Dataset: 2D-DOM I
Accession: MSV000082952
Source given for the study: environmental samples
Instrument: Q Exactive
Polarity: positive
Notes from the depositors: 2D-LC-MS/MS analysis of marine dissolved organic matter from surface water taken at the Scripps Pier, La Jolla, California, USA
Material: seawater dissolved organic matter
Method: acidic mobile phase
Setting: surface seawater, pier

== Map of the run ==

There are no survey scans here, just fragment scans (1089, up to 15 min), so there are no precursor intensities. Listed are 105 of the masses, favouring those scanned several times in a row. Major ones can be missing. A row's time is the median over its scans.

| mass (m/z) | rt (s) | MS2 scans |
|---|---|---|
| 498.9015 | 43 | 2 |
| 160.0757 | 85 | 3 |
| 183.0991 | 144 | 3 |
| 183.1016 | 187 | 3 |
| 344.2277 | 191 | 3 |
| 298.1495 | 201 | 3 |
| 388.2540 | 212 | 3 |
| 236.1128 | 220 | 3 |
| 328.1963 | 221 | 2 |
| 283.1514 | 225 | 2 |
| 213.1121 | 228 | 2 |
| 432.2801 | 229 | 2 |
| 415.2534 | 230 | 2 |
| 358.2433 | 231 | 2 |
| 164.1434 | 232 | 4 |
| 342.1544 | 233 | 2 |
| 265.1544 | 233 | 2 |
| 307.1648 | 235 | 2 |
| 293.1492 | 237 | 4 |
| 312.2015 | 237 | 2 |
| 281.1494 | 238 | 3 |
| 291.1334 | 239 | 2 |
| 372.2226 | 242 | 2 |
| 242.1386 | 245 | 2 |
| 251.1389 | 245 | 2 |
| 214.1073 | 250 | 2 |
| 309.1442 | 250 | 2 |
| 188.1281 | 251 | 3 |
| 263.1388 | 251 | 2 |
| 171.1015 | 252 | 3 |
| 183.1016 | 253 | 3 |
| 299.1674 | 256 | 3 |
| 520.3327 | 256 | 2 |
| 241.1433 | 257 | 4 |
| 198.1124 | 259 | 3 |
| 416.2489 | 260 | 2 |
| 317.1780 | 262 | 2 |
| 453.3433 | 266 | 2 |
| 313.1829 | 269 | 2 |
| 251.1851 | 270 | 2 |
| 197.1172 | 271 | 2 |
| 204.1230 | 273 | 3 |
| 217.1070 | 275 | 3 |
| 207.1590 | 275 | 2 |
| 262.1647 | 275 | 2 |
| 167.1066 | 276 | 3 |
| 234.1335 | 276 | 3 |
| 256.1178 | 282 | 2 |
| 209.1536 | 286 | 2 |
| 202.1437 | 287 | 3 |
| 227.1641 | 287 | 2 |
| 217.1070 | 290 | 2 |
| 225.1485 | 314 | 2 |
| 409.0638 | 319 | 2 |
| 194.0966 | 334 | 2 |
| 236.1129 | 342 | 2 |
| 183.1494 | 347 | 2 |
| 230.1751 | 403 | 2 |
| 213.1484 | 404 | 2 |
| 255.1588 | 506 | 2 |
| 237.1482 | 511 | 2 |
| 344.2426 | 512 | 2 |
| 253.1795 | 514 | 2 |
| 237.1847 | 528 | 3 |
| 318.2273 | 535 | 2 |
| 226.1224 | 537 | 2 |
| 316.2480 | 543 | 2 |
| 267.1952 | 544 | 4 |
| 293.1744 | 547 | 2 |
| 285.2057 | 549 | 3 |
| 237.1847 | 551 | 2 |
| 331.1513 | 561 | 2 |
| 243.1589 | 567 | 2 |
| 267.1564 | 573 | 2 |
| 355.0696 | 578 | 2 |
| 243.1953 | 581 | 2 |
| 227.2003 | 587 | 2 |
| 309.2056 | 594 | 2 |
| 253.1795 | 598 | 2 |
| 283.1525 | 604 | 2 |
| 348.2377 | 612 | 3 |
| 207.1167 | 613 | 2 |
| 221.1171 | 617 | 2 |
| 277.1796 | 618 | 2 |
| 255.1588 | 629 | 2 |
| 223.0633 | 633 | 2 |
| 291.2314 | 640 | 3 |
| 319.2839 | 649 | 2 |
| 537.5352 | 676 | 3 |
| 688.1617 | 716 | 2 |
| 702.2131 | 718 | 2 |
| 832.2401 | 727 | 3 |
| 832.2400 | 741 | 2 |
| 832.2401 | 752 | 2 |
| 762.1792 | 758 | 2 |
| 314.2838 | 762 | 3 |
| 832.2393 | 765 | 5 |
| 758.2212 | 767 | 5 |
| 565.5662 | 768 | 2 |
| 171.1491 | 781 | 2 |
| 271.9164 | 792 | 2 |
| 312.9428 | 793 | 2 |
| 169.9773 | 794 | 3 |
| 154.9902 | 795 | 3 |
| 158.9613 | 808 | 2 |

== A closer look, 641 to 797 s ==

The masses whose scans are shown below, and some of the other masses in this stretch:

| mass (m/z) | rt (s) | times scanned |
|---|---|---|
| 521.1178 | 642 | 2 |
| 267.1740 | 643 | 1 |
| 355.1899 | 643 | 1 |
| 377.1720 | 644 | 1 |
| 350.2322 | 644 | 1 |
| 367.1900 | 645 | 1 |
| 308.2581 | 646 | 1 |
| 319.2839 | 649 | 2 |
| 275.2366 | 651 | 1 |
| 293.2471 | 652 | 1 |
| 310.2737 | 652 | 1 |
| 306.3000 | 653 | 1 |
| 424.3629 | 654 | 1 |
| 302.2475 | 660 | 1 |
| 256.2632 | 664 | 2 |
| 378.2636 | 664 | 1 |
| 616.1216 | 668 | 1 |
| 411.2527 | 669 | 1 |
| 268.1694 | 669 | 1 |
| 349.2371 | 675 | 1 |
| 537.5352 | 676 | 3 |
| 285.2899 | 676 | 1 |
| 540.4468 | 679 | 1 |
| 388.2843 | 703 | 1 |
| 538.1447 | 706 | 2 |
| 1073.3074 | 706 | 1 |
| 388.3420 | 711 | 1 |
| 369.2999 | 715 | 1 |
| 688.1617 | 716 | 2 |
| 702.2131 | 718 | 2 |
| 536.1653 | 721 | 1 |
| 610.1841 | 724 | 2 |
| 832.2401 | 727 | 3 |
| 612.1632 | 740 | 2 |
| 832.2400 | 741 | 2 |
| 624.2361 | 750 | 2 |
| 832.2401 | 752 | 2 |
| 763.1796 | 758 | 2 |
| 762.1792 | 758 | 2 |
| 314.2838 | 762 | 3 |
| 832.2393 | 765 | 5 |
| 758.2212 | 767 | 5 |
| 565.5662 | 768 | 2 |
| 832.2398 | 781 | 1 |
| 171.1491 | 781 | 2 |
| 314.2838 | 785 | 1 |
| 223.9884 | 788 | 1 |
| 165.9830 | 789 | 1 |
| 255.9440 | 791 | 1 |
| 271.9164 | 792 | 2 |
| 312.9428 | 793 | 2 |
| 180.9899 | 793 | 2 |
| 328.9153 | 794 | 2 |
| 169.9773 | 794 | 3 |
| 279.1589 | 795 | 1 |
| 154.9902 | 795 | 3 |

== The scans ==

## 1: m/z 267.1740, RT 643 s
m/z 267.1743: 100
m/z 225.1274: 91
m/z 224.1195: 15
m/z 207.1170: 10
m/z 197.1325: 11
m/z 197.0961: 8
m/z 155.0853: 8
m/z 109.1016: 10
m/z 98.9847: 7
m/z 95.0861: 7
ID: Composition C19H23O+; not identified further. Estimated probability 1.00.
Peak formulas, by exact mass: m/z 267.1743 C19H23O+ (precursor); m/z 225.1274 C16H17O+ loss of C3H6; m/z 224.1195 C16H16O+•; m/z 207.1170 C16H15+ loss of C3H8O; m/z 197.1325 C15H17+ loss of C4H6O; m/z 197.0961 C14H13O+ loss of C5H10; m/z 155.0853 C12H11+; m/z 109.1016 C8H13+; m/z 95.0861 C7H11+

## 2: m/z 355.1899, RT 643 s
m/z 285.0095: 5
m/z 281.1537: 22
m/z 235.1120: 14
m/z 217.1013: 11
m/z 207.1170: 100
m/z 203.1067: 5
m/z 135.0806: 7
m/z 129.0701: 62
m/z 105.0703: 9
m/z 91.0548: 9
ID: Ion C22H27O4+, likely [M+H]+ of C22H26O4; structure open. Estimated probability 1.00.
Structure candidates for C22H26O4 [M+H]+, most likely first: 10% CCOC(=O)C(CCC(C(=O)OCC)c1ccccc1)c1ccccc1 (in silico); 90% not listed
Peak formulas, by exact mass: m/z 281.1537 C19H21O2+ loss of C3H6O2; m/z 235.1120 C17H15O+; m/z 207.1170 C16H15+; m/z 203.1067 C13H15O2+; m/z 135.0806 C9H11O+; m/z 129.0701 C10H9+; m/z 105.0703 C8H9+; m/z 91.0548 C7H7+

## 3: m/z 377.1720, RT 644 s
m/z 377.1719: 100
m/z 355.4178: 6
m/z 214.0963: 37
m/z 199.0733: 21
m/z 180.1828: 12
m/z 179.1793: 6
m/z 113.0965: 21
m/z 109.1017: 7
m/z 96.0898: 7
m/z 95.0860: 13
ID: Comes out with scan 2, and together they fit one molecule, C22H26O4, as [M+H]+ there and [M+Na]+ here. That would make the ion C22H26NaO4+.
Peak formulas, by exact mass: m/z 377.1719 C22H26NaO4+ (precursor); m/z 214.0963 C12H15NaO2+•; m/z 199.0733 C11H12NaO2+; m/z 113.0965 C7H13O+; m/z 109.1017 C8H13+; m/z 95.0860 C7H11+

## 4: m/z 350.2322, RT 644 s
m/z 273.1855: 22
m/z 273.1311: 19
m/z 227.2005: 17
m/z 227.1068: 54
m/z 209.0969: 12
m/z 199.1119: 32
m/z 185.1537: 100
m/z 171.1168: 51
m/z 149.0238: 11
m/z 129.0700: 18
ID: Ion C20H32NO4+, likely [M+NH4]+ of C20H28O4; structure open. Estimated probability 0.96.
Peak formulas, by exact mass: m/z 273.1855 C18H25O2+ loss of C2H7NO2; m/z 227.2005 C14H27O2+; m/z 185.1537 C11H21O2+; m/z 171.1168 C13H15+; m/z 149.0238 C8H5O3+; m/z 129.0700 C10H9+

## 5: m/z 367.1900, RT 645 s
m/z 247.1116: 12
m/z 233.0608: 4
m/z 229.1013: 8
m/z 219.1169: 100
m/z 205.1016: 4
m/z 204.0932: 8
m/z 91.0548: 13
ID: Best ion formula, uncertain: C23H27O4+. Estimated probability 0.84.
Peak formulas, by exact mass: m/z 247.1116 C18H15O+; m/z 219.1169 C17H15+; m/z 205.1016 C16H13+; m/z 91.0548 C7H7+

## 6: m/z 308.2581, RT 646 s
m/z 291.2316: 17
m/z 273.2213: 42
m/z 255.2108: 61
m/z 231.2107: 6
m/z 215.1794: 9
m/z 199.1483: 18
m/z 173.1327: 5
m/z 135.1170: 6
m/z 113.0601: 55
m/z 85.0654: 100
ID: Composition C19H34NO2+; not identified further. Estimated probability 1.00.
Peak formulas, by exact mass: m/z 291.2316 C19H31O2+ loss of NH3; m/z 273.2213 C19H29O+ loss of H2O + NH3; m/z 255.2108 C19H27+ loss of 2 H2O + NH3; m/z 231.2107 C17H27+ loss of C2H7NO2; m/z 215.1794 C16H23+; m/z 135.1170 C10H15+; m/z 113.0601 C6H9O2+; m/z 85.0654 C5H9O+

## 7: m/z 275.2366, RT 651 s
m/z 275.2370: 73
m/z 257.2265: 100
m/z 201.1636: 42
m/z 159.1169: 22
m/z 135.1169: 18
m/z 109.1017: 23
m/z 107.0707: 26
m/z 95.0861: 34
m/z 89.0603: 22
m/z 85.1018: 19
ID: Composition C19H31O+; not identified further. Estimated probability 1.00.
Peak formulas, by exact mass: m/z 275.2370 C19H31O+ (precursor); m/z 257.2265 C19H29+ loss of H2O; m/z 201.1636 C15H21+ loss of C4H10O; m/z 159.1169 C12H15+; m/z 135.1169 C10H15+; m/z 109.1017 C8H13+; m/z 95.0861 C7H11+; m/z 85.1018 C6H13+

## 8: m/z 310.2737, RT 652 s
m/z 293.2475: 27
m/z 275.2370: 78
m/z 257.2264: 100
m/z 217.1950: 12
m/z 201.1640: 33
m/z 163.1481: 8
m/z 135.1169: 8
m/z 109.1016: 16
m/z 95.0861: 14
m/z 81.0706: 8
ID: Composition C19H36NO2+; not identified further. Estimated probability 1.00.
Peak formulas, by exact mass: m/z 293.2475 C19H33O2+ loss of NH3; m/z 275.2370 C19H31O+ loss of H2O + NH3; m/z 257.2264 C19H29+ loss of 2 H2O + NH3; m/z 217.1950 C16H25+; m/z 163.1481 C12H19+; m/z 135.1169 C10H15+; m/z 109.1016 C8H13+; m/z 95.0861 C7H11+; m/z 81.0706 C6H9+

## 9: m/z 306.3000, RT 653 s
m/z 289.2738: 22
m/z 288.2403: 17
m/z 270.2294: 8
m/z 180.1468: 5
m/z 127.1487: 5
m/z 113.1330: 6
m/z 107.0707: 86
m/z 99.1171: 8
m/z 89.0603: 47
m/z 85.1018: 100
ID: Ion C17H40NO3+, likely [M+NH4]+ of C17H36O3; structure open. Estimated probability 0.91.
Structure candidates for C17H36O3 [M+NH4]+, most likely first: 16% 2-(2-tridecoxyethoxy)ethanol, CCCCCCCCCCCCCOCCOCCO; 8% 2-[2-(11-methyldodecoxy)ethoxy]ethanol, CC(C)CCCCCCCCCCOCCOCCO; 3% CCC(C)CCCCCCCCCOCCOCCO (in silico); 73% not listed
Peak formulas, by exact mass: m/z 289.2738 C17H37O3+ loss of NH3; m/z 127.1487 C9H19+; m/z 113.1330 C8H17+; m/z 107.0707 C4H11O3+; m/z 99.1171 C7H15+; m/z 85.1018 C6H13+

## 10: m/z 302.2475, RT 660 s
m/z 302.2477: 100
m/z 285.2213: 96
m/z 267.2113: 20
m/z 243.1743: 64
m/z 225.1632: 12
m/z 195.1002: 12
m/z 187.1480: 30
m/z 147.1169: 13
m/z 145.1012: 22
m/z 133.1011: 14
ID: Composition C20H32NO+; not identified further. Estimated probability 0.99.
Peak formulas, by exact mass: m/z 302.2477 C20H32NO+ (precursor); m/z 285.2213 C20H29O+ loss of NH3; m/z 267.2113 C20H27+ loss of H2O + NH3; m/z 243.1743 C17H23O+ loss of C3H9N; m/z 225.1632 C17H21+; m/z 187.1480 C14H19+; m/z 147.1169 C11H15+; m/z 145.1012 C11H13+; m/z 133.1011 C10H13+

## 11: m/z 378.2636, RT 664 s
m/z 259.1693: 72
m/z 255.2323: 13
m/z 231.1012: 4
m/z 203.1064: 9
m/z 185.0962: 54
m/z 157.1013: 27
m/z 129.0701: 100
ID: Composition C22H36NO4+; not identified further. Estimated probability 0.99.
Peak formulas, by exact mass: m/z 259.1693 C17H23O2+; m/z 255.2323 C16H31O2+; m/z 203.1064 C13H15O2+; m/z 185.0962 C13H13O+; m/z 157.1013 C12H13+; m/z 129.0701 C10H9+

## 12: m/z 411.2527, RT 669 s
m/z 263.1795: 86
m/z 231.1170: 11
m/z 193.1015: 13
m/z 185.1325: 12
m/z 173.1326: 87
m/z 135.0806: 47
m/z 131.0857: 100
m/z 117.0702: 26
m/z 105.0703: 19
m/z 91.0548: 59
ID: Ion C26H35O4+, likely [M+H]+ of C26H34O4; structure open. Estimated probability 0.99.
Peak formulas, by exact mass: m/z 263.1795 C20H23+; m/z 193.1015 C15H13+; m/z 185.1325 C14H17+; m/z 173.1326 C13H17+; m/z 135.0806 C9H11O+; m/z 131.0857 C10H11+; m/z 117.0702 C9H9+; m/z 105.0703 C8H9+; m/z 91.0548 C7H7+

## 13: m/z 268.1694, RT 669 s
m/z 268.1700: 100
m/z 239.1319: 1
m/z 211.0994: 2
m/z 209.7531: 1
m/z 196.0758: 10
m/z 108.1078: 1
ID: Composition C18H22NO+; not identified further. Estimated probability 0.99.
Peak formulas, by exact mass: m/z 268.1700 C18H22NO+ (precursor); m/z 211.0994 C14H13NO+•; m/z 196.0758 C13H10NO+ loss of C5H12

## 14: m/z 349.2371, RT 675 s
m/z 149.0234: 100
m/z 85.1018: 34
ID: Ion C21H33O4+, likely [M+H]+ of C21H32O4; structure open. Estimated probability 0.98. Class: Benzene and substituted derivatives.
Structure candidates for C21H32O4 [M+H]+, most likely first: 12% 2-tridecoxycarbonylbenzoic acid, CCCCCCCCCCCCCOC(=O)c1ccccc1C(=O)O; 3% 2-O-decan-2-yl 1-O-propyl benzene-1,2-dicarboxylate, CCCCCCCCC(C)OC(=O)c1ccccc1C(=O)OCCC; 85% not listed
Peak formulas, by exact mass: m/z 149.0234 C8H5O3+; m/z 85.1018 C6H13+

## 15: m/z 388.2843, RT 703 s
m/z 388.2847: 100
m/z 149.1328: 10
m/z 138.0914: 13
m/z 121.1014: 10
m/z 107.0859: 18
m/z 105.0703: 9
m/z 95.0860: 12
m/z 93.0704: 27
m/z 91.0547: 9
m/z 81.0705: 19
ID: Composition C24H38NO3+; not identified further. Estimated probability 0.99.
Peak formulas, by exact mass: m/z 388.2847 C24H38NO3+ (precursor); m/z 149.1328 C11H17+; m/z 138.0914 C8H12NO+; m/z 121.1014 C9H13+; m/z 107.0859 C8H11+; m/z 105.0703 C8H9+; m/z 95.0860 C7H11+; m/z 93.0704 C7H9+; m/z 91.0547 C7H7+; m/z 81.0705 C6H9+

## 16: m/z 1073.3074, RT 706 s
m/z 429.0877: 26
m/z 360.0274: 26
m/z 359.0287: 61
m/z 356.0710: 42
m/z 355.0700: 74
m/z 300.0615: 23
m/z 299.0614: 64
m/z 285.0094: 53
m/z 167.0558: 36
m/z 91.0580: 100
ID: Reads as siloxane background ion. Estimated probability 0.95.

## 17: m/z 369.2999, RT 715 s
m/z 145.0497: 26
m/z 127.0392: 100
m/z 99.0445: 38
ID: Ion C22H41O4+, likely [M+H]+ of C22H40O4; structure open. Estimated probability 0.97. Class: Fatty Acyls.
Peak formulas, by exact mass: m/z 145.0497 C6H9O4+; m/z 127.0392 C6H7O3+; m/z 99.0445 C5H7O2+

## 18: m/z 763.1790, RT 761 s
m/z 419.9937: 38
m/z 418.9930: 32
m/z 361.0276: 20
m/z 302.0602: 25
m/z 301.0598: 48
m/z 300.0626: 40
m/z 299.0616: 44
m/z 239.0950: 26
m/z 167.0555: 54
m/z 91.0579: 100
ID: Unassigned.

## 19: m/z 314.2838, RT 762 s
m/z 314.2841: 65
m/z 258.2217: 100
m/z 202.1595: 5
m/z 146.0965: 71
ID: Composition C22H36N+; not identified further. Estimated probability 0.99.
Peak formulas, by exact mass: m/z 314.2841 C22H36N+ (precursor); m/z 258.2217 C18H28N+ loss of C4H8; m/z 202.1595 C14H20N+; m/z 146.0965 C10H12N+

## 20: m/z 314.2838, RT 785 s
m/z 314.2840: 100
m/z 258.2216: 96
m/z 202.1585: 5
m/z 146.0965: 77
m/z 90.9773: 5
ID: Composition C22H36N+; not identified further. Estimated probability 0.99.
Peak formulas, by exact mass: m/z 314.2840 C22H36N+ (precursor); m/z 258.2216 C18H28N+ loss of C4H8; m/z 202.1585 C14H20N+; m/z 146.0965 C10H12N+

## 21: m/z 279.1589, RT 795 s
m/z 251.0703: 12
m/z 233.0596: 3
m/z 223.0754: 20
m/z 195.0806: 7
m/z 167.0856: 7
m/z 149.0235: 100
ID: Tentatively Dibutyl phthalate, CCCCOC(=O)c1ccccc1C(=O)OCCCC or a related isomer (C16H22O4, [M+H]+). Estimated probability 0.53. Class: Benzene and substituted derivatives.
Peak formulas, by exact mass: m/z 195.0806 C14H11O+; m/z 167.0856 C13H11+; m/z 149.0235 C8H5O3+

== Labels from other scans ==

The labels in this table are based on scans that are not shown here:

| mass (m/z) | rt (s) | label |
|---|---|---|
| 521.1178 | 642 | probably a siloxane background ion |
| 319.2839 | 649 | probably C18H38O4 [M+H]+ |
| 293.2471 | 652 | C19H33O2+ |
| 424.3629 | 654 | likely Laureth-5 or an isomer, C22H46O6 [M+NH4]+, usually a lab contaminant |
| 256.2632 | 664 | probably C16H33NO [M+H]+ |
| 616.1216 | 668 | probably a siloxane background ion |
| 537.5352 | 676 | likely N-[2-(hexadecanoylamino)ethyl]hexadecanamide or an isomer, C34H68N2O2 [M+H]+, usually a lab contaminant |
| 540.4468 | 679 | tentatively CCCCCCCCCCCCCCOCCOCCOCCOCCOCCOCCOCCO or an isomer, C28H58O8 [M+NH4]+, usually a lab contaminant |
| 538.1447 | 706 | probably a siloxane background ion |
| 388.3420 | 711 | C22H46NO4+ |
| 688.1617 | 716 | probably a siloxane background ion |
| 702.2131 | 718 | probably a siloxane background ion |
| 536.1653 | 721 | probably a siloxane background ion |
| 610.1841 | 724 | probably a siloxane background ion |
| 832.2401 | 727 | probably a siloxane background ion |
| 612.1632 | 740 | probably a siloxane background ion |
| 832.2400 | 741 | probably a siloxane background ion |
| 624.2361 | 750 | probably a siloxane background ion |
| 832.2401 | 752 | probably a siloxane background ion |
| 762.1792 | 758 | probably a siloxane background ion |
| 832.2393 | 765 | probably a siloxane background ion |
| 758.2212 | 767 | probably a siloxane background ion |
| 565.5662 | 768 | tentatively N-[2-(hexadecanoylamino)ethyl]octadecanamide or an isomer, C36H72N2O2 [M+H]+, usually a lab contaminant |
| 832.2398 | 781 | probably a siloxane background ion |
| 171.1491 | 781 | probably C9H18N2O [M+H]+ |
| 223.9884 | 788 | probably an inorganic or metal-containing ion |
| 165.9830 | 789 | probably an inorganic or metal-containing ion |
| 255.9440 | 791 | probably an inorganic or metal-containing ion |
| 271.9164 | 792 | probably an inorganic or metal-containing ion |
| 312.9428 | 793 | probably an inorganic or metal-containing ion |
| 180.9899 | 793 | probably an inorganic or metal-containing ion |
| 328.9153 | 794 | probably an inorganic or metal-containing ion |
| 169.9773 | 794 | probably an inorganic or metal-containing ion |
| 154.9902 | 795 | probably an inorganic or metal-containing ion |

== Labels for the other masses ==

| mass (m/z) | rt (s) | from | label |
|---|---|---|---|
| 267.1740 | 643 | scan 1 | C19H23O+ |
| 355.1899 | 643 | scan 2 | probably C22H26O4 [M+H]+ |
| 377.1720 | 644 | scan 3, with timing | probably [M+Na]+ of the molecule that gives 355.1899 (C22H26O4) |
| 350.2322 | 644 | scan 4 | probably C20H28O4 [M+NH4]+ |
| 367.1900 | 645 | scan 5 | tentatively C23H27O4+ |
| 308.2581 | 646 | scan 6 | C19H34NO2+ |
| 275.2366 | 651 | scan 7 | C19H31O+ |
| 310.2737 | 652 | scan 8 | C19H36NO2+ |
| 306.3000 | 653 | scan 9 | probably C17H36O3 [M+NH4]+ |
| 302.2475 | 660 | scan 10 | C20H32NO+ |
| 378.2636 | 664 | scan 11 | C22H36NO4+ |
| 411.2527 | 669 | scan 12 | probably C26H34O4 [M+H]+ |
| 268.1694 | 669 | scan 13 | C18H22NO+ |
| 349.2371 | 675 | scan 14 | probably C21H32O4 [M+H]+ |
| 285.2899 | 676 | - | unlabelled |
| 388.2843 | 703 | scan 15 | C24H38NO3+ |
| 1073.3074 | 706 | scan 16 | probably a siloxane background ion |
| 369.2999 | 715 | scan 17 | probably C22H40O4 [M+H]+ |
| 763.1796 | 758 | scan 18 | unlabelled |
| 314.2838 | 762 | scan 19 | C22H36N+ |
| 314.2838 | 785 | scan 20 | C22H36N+ |
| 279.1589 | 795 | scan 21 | tentatively Dibutyl phthalate or an isomer, C16H22O4 [M+H]+, usually a lab contaminant |

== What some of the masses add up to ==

- At 643 s, 2 masses probably come from one molecule, C22H26O4: 355.1899 [M+H]+ and 377.1720 [M+Na]+.